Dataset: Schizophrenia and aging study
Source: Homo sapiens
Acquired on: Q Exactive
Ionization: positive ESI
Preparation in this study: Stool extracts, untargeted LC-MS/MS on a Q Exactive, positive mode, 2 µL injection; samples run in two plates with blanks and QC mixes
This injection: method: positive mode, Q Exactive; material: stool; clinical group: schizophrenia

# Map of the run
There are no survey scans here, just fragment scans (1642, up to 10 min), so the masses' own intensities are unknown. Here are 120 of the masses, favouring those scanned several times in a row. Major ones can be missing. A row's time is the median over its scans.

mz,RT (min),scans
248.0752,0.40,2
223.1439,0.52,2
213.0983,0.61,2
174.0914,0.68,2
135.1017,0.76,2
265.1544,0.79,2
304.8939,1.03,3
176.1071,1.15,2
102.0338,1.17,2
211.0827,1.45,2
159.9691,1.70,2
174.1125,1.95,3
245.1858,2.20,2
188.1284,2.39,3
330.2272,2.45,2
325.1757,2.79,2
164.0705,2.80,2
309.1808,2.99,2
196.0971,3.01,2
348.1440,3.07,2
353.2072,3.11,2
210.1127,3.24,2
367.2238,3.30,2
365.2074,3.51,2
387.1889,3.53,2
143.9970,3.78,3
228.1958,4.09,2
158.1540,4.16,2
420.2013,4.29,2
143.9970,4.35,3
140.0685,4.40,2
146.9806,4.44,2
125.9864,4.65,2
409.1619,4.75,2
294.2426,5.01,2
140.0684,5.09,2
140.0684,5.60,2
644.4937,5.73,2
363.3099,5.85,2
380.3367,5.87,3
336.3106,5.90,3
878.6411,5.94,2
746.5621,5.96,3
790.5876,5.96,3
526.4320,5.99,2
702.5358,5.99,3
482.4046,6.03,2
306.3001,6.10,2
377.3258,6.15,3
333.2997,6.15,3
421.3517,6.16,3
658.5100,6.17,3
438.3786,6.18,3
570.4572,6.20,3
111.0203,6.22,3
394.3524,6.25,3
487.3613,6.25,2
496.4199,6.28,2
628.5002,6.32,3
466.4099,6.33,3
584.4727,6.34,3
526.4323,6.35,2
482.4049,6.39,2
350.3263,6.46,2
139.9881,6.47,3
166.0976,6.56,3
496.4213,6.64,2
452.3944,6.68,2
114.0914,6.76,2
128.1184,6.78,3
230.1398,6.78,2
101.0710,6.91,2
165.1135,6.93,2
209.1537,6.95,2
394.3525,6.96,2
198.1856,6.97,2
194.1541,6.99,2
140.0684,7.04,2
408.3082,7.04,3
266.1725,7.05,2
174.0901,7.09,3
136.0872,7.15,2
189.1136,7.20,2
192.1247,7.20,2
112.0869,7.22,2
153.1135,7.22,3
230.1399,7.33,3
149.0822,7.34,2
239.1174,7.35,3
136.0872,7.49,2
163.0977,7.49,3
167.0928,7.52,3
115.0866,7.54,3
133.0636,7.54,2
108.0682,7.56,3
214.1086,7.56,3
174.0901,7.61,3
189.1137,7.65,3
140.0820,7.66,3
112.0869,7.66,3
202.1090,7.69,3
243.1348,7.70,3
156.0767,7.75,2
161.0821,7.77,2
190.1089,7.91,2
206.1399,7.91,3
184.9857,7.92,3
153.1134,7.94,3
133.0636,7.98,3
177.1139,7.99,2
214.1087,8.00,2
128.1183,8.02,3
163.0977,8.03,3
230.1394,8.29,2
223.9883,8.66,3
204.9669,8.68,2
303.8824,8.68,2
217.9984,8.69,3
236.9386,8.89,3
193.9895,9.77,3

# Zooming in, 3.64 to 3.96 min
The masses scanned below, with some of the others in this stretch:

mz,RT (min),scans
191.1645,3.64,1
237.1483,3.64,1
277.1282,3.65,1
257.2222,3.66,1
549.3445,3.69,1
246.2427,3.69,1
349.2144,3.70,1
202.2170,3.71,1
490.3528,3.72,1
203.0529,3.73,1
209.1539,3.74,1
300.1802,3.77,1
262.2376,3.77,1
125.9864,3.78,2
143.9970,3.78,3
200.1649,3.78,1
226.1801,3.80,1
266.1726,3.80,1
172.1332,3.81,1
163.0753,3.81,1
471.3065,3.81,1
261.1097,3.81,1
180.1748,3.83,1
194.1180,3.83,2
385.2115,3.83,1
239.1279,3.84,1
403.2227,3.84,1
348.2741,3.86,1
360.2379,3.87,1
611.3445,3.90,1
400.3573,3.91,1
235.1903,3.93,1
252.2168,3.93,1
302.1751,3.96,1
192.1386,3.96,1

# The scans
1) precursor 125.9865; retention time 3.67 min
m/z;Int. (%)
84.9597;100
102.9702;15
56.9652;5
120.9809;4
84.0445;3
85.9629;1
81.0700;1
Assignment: Probably not a sample metabolite as such: calcium adduct ion, CaC3H4NO2+. (p = 0.65)

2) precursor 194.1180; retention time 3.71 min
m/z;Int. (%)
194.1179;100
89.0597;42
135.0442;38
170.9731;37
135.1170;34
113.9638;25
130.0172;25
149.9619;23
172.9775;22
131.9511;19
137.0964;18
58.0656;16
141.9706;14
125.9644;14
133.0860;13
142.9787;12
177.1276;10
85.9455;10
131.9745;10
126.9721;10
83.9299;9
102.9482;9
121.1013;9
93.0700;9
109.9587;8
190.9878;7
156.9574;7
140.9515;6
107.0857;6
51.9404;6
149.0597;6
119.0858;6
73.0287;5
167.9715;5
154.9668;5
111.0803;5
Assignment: Ion formula probably C11H16NO2+. This scan alone may not settle the call.

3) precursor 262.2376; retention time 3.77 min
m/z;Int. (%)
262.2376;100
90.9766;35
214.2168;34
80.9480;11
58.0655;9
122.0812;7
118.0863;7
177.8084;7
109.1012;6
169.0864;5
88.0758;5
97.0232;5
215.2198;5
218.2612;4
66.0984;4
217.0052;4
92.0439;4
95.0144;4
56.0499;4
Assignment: The ion is C14H32NO3+. This scan alone may not settle the call.

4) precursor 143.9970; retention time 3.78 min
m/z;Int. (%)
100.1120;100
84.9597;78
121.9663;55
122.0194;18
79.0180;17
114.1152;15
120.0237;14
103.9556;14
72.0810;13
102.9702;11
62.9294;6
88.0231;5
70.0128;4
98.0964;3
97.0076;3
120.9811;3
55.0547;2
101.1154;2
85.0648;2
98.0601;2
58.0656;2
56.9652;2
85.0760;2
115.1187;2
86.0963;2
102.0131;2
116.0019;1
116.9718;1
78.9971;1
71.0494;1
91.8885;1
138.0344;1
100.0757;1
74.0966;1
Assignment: Fragments with one fitting formula: 79.0180 C5H3O+.

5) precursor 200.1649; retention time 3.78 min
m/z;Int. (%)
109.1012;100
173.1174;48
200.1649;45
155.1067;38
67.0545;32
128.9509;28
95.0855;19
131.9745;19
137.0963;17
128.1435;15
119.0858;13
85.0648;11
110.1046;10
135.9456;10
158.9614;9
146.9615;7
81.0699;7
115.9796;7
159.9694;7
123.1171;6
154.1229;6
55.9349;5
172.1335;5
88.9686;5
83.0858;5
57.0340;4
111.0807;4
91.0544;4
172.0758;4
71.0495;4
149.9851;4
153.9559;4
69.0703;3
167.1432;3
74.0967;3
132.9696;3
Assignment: Ion formula probably C11H22NO2+. The call may need more than this one scan. (p = 0.73).
Fragment ions: m/z 57.0340 C3H5O+; m/z 67.0545 C5H7+; m/z 81.0699 C6H9+; m/z 83.0858 C6H11+; m/z 85.0648 C5H9O+; m/z 91.0544 C7H7+; m/z 95.0855 C7H11+; m/z 109.1012 C8H13+; m/z 111.0807 C7H11O+; m/z 119.0858 C9H11+; m/z 123.1171 C9H15+; m/z 137.0963 C9H13O+; m/z 154.1229 C9H16NO+; m/z 155.1067 C9H15O2+; m/z 172.1335 C9H18NO2+; m/z 200.1649 C11H22NO2+ precursor

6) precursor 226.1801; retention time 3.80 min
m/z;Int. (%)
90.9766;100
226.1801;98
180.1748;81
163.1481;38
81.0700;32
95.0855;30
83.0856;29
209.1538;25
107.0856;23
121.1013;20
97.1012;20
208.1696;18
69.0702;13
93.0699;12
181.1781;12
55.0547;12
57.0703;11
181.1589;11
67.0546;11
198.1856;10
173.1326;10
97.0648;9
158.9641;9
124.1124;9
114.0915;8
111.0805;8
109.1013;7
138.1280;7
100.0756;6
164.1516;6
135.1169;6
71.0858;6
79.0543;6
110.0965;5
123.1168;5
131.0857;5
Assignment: Ion formula probably C13H24NO2+. (p = 0.88).
Fragment ions: m/z 55.0547 C4H7+; m/z 57.0703 C4H9+; m/z 67.0546 C5H7+; m/z 69.0702 C5H9+; m/z 71.0858 C5H11+; m/z 79.0543 C6H7+; m/z 81.0700 C6H9+; m/z 83.0856 C6H11+; m/z 93.0699 C7H9+; m/z 95.0855 C7H11+; m/z 97.0648 C6H9O+; m/z 97.1012 C7H13+; m/z 100.0756 C5H10NO+; m/z 107.0856 C8H11+; m/z 109.1013 C8H13+; m/z 110.0965 C7H12N+; m/z 111.0805 C7H11O+; m/z 114.0915 C6H12NO+; m/z 121.1013 C9H13+; m/z 123.1168 C9H15+; m/z 124.1124 C8H14N+; m/z 131.0857 C10H11+; m/z 135.1169 C10H15+; m/z 138.1280 C9H16N+; m/z 163.1481 C12H19+; m/z 173.1326 C13H17+; m/z 180.1748 C12H22N+; m/z 181.1589 C12H21O+; m/z 198.1856 C12H24NO+; m/z 208.1696 C13H22NO+; m/z 209.1538 C13H21O2+; m/z 226.1801 C13H24NO2+ precursor

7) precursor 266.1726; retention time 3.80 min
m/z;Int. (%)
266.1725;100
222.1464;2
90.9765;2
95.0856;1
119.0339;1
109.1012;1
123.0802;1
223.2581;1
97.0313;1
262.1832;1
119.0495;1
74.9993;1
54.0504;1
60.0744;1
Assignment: Ion formula probably C13H25NNaO3+. This scan alone may not settle the call. (p = 0.82).
Fragment ions: m/z 95.0856 C7H11+; m/z 109.1012 C8H13+; m/z 119.0495 C8H7O+; m/z 123.0802 C8H11O+; m/z 222.1464 C11H21NNaO2+; m/z 266.1725 C13H25NNaO3+ precursor

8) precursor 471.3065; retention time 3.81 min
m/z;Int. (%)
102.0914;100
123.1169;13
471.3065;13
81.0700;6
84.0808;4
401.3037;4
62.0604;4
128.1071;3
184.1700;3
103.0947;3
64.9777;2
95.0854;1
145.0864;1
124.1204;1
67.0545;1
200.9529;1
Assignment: Ion C24H43N2O7+, likely [M+H]+ of C24H42N2O7; structure open. (p = 0.79).
Fragment ions: m/z 81.0700 C6H9+; m/z 102.0914 C5H12NO+; m/z 123.1169 C9H15+; m/z 471.3065 C24H43N2O7+ precursor

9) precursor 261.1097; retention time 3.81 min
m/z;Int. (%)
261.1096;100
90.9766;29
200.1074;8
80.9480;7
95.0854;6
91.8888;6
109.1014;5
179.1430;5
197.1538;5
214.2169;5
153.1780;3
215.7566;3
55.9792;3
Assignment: The ion is C13H18NaO4+. Another ion of the same compound would help confirm this.

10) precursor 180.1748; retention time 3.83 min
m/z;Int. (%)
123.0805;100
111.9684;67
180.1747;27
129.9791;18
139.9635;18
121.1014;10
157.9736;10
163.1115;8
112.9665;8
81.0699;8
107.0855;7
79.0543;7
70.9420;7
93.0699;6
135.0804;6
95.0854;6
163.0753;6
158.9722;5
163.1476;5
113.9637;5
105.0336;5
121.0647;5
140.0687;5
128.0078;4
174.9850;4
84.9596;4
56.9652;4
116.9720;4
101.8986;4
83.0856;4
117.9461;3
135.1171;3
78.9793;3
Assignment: The ion is C12H22N+. This scan alone may not settle the call. Much of the strong signal is not assigned to this ion.

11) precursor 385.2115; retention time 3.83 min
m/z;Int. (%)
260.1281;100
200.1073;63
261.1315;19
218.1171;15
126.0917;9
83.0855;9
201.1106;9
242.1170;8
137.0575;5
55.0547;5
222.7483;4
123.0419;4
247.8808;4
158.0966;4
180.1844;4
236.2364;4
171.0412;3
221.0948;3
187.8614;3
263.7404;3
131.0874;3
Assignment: Ion formula probably C22H29N2O4+. (p = 0.90).
Fragment ions: m/z 55.0547 C4H7+; m/z 83.0855 C6H11+; m/z 126.0917 C7H12NO+; m/z 200.1073 C13H14NO+; m/z 218.1171 C13H16NO2+; m/z 242.1170 C15H16NO2+; m/z 260.1281 C15H18NO3+

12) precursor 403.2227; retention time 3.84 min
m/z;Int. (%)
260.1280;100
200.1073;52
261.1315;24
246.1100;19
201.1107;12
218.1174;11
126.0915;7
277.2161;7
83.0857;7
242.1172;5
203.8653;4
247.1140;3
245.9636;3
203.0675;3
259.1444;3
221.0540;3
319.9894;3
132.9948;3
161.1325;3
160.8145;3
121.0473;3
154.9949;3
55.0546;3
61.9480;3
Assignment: Ion formula probably C22H31N2O5+. Another ion of the same compound would help confirm this. (p = 0.81).
Fragment ions: m/z 83.0857 C6H11+; m/z 126.0915 C7H12NO+; m/z 200.1073 C13H14NO+; m/z 218.1174 C13H16NO2+; m/z 242.1172 C15H16NO2+; m/z 260.1280 C15H18NO3+; m/z 277.2161 C18H29O2+

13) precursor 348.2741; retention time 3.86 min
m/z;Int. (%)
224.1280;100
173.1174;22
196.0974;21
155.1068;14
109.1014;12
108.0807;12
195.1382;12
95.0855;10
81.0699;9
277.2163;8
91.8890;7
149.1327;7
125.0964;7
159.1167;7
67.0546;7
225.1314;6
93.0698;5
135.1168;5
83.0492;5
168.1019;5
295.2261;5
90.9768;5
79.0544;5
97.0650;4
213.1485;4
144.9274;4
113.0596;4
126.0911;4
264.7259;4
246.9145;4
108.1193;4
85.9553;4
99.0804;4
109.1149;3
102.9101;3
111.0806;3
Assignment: Ion C18H38NO5+, likely [M+NH4]+ of C18H34O5; structure open. Much of the strong signal is not assigned to this ion.

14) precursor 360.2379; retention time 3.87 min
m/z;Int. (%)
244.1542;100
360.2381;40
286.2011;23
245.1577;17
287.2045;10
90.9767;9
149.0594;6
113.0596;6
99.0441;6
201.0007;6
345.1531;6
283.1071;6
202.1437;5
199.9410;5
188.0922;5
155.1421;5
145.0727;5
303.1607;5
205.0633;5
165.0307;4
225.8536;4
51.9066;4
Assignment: Ion formula probably C18H34NO6+. This scan alone may not settle the call. (p = 0.71).
Fragment ions: m/z 99.0441 C5H7O2+; m/z 113.0596 C6H9O2+; m/z 149.0594 C9H9O2+; m/z 188.0922 C8H14NO4+; m/z 202.1437 C10H20NO3+; m/z 244.1542 C12H22NO4+; m/z 286.2011 C15H28NO4+; m/z 360.2381 C18H34NO6+ precursor

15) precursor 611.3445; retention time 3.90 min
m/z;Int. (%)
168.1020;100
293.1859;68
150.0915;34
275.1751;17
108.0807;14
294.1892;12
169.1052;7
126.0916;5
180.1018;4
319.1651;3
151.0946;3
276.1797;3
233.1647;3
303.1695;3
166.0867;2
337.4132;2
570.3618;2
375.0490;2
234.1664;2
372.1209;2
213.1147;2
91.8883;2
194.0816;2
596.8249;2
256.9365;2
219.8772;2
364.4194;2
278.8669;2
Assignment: Ion formula probably C33H47N4O7+. (p = 0.85). Likely class: Tetrapyrroles and derivatives.
Fragment ions: m/z 108.0807 C7H10N+; m/z 126.0916 C7H12NO+; m/z 150.0915 C9H12NO+; m/z 168.1020 C9H14NO2+; m/z 275.1751 C16H23N2O2+; m/z 293.1859 C16H25N2O3+

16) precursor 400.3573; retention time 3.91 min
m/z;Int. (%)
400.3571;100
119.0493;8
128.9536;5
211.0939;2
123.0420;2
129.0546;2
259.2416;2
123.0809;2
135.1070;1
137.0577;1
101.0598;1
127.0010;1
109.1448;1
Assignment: Ion formula probably C27H46NO+.

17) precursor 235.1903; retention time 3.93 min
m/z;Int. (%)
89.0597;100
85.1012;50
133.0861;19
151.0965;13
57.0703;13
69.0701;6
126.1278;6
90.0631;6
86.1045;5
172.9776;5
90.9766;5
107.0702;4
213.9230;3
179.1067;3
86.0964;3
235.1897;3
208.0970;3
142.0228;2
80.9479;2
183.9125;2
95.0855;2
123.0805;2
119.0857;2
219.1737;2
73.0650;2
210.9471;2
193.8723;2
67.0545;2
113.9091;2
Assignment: Tentatively 2-[2-(2-hexoxyethoxy)ethoxy]ethanol, CCCCCCOCCOCCOCCO (C12H26O4, [M+H]+). (p = 0.54). Likely class: Organooxygen compounds.
Fragment ions: m/z 57.0703 C4H9+; m/z 69.0701 C5H9+; m/z 85.1012 C6H13+; m/z 89.0597 C4H9O2+; m/z 133.0861 C6H13O3+; m/z 151.0965 C6H15O4+; m/z 235.1897 C12H27O4+ precursor
Candidates for C12H26O4 [M+H]+, with the chance of each: 54% 2-[2-(2-hexoxyethoxy)ethoxy]ethanol, CCCCCCOCCOCCOCCO; 11% 2-[2-[2-(4-methylpentoxy)ethoxy]ethoxy]ethanol, CC(C)CCCOCCOCCOCCO; 3% CCC(C)CCOCCOCCOCCO (in silico); 32% none of these

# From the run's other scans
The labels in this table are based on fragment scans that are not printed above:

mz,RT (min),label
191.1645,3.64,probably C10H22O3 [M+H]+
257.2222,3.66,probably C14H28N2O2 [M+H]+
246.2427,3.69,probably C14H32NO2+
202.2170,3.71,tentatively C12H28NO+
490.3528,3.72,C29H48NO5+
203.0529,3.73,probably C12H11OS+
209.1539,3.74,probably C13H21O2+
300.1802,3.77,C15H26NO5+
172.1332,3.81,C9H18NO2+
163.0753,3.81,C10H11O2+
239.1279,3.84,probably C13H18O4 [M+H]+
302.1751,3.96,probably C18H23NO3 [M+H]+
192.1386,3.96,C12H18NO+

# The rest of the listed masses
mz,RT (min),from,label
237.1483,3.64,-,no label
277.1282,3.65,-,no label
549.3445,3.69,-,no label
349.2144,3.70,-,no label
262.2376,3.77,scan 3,probably C14H32NO3+
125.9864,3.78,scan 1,probably a calcium adduct ion
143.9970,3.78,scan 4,no label
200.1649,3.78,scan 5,tentatively C11H22NO2+
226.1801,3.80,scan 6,tentatively C13H24NO2+
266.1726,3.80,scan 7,tentatively C13H25NNaO3+
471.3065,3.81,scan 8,probably C24H42N2O7 [M+H]+
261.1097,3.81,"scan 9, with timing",probably [M+Na]+ of the molecule that gives 239.1279 (C13H18O4)
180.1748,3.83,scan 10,probably C12H22N+ (the spectrum may be mixed)
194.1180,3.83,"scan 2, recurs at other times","tentatively C11H16NO2+ (perhaps background, or a peak's tail)"
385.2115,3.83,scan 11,tentatively C22H29N2O4+
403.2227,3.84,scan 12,tentatively C22H31N2O5+
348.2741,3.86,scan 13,probably C18H34O5 [M+NH4]+ (the spectrum may be mixed)
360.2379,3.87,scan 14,tentatively C18H34NO6+
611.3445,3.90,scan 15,tentatively C33H47N4O7+
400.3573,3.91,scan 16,tentatively C27H46NO+
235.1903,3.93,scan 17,"tentatively 2-[2-(2-hexoxyethoxy)ethoxy]ethanol, C12H26O4 [M+H]+, usually a lab contaminant"
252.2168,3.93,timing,"probably [M+NH4]+ of the molecule that gives 235.1903 (tentatively 2-[2-(2-hexoxyethoxy)ethoxy]ethanol), usually a lab contaminant"

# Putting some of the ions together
- At 3.84 min, 2 masses probably come from one molecule, C13H18O4: 239.1279 [M+H]+ and 261.1097 [M+Na]+.
- At 3.93 min, 2 masses probably come from one molecule, tentatively 2-[2-(2-hexoxyethoxy)ethoxy]ethanol (C12H26O4), usually a lab contaminant: 235.1903 [M+H]+ and 252.2168 [M+NH4]+.